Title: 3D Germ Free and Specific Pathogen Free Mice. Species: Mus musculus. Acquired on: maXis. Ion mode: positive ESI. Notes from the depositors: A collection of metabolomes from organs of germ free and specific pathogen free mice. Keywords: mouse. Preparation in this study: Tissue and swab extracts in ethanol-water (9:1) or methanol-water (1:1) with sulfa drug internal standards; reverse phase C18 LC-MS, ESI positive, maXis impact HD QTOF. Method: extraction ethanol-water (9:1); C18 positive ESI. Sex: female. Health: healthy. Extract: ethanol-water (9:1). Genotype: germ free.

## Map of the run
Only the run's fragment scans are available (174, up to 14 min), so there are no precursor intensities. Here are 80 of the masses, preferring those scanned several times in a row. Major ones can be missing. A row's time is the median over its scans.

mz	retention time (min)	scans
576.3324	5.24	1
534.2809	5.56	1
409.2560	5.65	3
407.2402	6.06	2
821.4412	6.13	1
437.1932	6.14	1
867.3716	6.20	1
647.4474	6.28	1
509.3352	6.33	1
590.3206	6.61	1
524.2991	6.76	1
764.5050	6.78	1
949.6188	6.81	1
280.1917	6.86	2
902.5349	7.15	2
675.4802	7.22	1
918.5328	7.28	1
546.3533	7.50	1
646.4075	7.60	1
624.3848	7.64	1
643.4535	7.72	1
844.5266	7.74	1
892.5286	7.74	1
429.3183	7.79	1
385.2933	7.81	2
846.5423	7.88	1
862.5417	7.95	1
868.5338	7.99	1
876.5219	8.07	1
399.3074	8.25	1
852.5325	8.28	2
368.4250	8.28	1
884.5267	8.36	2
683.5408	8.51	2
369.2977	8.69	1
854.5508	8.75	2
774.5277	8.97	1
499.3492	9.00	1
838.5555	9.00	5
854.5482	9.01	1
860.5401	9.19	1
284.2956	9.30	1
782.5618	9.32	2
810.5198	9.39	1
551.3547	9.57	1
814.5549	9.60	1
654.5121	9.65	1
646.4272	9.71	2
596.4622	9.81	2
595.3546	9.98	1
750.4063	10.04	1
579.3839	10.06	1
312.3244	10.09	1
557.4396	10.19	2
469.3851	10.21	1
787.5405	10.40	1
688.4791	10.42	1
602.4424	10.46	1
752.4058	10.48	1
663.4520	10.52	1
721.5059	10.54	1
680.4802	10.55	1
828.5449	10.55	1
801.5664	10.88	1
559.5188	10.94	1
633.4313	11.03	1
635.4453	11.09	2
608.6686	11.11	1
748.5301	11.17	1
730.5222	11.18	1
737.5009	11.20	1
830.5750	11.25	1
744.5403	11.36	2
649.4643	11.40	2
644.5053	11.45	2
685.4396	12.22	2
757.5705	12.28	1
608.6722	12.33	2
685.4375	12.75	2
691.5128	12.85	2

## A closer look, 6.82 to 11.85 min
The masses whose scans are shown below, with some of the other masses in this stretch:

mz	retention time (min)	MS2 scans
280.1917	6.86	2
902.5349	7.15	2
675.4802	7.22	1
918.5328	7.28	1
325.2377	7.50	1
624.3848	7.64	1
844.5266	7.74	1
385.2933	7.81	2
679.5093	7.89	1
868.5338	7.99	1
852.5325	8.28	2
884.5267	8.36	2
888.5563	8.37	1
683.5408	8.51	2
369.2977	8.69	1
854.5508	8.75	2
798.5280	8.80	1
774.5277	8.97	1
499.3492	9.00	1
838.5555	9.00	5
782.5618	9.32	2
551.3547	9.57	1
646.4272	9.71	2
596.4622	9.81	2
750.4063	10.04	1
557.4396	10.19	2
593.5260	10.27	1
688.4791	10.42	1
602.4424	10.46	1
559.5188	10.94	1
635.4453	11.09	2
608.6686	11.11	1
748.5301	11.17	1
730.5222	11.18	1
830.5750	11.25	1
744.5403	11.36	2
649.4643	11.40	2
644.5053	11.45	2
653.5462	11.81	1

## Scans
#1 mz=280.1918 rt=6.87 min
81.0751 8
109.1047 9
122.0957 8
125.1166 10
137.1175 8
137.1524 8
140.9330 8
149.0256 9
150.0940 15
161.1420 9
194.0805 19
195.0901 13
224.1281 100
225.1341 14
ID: Tentative composition C16H26NO3+. Confidence 0.83.

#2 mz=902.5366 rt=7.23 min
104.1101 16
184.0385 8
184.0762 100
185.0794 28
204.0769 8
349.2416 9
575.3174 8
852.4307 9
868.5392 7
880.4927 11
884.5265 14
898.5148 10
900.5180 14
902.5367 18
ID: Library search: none. No formula scored well. Precursor loses H2O to 884.5265.

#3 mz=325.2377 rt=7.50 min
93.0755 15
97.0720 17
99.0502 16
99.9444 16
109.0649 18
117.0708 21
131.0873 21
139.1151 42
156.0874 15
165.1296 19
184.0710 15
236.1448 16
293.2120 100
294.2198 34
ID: Tentative composition C19H33O4+. Much of the strong signal is not assigned to this ion.

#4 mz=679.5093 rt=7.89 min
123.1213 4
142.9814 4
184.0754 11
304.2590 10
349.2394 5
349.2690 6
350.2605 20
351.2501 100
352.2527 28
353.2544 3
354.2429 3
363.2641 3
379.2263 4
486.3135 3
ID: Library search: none. Candidate ion formulas, none certain: C35H71N2O10+, score 0.11.

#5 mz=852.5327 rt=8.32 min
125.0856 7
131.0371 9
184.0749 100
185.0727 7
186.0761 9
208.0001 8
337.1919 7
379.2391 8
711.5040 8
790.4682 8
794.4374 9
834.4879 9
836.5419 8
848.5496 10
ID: Tentative composition C46H79NO11P+. This scan alone may not settle the call. Confidence 0.79.

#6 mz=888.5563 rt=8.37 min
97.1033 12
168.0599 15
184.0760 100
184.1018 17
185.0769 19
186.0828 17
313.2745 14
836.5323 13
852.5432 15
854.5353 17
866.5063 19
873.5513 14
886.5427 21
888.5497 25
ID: Tentative composition C46H83NO13P+. Confidence 0.61.

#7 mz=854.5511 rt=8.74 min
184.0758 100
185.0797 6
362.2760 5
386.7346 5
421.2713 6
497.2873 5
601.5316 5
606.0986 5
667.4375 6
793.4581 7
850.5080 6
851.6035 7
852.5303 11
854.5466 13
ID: Tentative composition C46H81NO11P+. Confidence 0.58.

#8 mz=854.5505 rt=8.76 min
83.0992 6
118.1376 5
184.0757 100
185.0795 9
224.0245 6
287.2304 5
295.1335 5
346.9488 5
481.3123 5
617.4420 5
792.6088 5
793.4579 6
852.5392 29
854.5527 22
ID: Likely the lipid PC 38:6;O3 (C46H80NO11P, [M+H]+). Confidence 0.75.

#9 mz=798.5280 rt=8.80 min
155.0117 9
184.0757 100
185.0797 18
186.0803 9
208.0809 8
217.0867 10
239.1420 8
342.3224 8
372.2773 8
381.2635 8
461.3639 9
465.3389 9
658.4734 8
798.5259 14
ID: Tentative composition C43H77NO10P+. Confidence 0.72. Likely class: Glycerophospholipids.

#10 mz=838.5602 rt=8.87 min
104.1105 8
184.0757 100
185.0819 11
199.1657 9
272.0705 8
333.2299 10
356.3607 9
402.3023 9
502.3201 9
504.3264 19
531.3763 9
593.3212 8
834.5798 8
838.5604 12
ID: Likely formula C46H80NO10P ([M+H]+, ion C46H81NO10P+). Confidence 0.75. Likely class: Glycerophospholipids.

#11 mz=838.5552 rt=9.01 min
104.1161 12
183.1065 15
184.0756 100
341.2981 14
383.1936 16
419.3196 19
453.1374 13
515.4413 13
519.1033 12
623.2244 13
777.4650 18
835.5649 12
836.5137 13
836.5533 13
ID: Tentative composition C46H81NO10P+.

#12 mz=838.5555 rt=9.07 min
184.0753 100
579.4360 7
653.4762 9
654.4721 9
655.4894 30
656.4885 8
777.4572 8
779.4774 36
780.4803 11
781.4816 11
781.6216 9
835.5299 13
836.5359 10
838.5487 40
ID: Tentative composition C46H81NO10P+. Confidence 0.60. Likely class: Glycerophospholipids.

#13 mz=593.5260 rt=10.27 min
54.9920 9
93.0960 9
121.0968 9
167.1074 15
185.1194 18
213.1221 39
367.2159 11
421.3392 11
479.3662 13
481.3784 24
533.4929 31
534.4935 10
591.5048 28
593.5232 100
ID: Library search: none. No formula scored well. Small ions: 167.1074 C10H15O2+, 121.0968 C4H13N2O2+.

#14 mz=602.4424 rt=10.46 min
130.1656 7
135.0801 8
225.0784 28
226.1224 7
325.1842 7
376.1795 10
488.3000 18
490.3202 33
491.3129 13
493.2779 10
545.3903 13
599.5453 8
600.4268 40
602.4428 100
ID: Tentative composition C34H61NNaO6+. This scan alone may not settle the call.

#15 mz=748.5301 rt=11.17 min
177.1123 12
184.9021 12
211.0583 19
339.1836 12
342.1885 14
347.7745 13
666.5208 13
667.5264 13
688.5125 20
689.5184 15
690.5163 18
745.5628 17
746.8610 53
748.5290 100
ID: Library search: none. No formula scored well. Precursor loses C2H4O2 to 688.5125.

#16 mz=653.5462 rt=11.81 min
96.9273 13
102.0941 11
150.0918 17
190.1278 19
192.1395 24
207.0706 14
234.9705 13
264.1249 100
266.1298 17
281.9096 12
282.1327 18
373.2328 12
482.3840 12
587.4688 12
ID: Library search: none. No formula scored well. Small ions: 150.0918 C9H12NO+.

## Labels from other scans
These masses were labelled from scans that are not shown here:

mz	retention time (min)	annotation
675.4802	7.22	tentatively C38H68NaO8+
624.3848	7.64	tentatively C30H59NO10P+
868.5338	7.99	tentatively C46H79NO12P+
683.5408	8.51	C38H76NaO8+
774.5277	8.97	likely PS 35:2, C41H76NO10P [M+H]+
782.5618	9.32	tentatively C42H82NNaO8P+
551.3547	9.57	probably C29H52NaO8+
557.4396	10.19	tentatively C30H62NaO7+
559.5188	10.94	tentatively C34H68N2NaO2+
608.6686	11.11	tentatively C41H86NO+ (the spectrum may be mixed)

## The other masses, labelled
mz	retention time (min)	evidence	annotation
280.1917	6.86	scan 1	tentatively C16H26NO3+
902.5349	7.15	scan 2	unknown
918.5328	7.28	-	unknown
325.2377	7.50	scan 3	tentatively C19H33O4+ (the spectrum may be mixed)
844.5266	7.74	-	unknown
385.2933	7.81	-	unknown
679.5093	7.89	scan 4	unknown
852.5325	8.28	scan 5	tentatively C46H79NO11P+
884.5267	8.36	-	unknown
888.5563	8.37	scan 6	tentatively C46H83NO13P+
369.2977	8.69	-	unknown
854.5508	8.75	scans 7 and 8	likely PC 38:6;O3, C46H80NO11P [M+H]+
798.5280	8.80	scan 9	tentatively C43H77NO10P+
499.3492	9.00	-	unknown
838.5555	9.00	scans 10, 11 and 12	probably C46H80NO10P [M+H]+
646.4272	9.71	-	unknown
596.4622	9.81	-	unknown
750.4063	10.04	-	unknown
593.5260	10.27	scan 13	unknown
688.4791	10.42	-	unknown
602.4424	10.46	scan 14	tentatively C34H61NNaO6+
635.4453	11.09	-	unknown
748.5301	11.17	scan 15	unknown
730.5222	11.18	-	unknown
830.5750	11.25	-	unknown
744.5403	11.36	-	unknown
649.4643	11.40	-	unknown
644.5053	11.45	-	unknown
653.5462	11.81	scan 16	unknown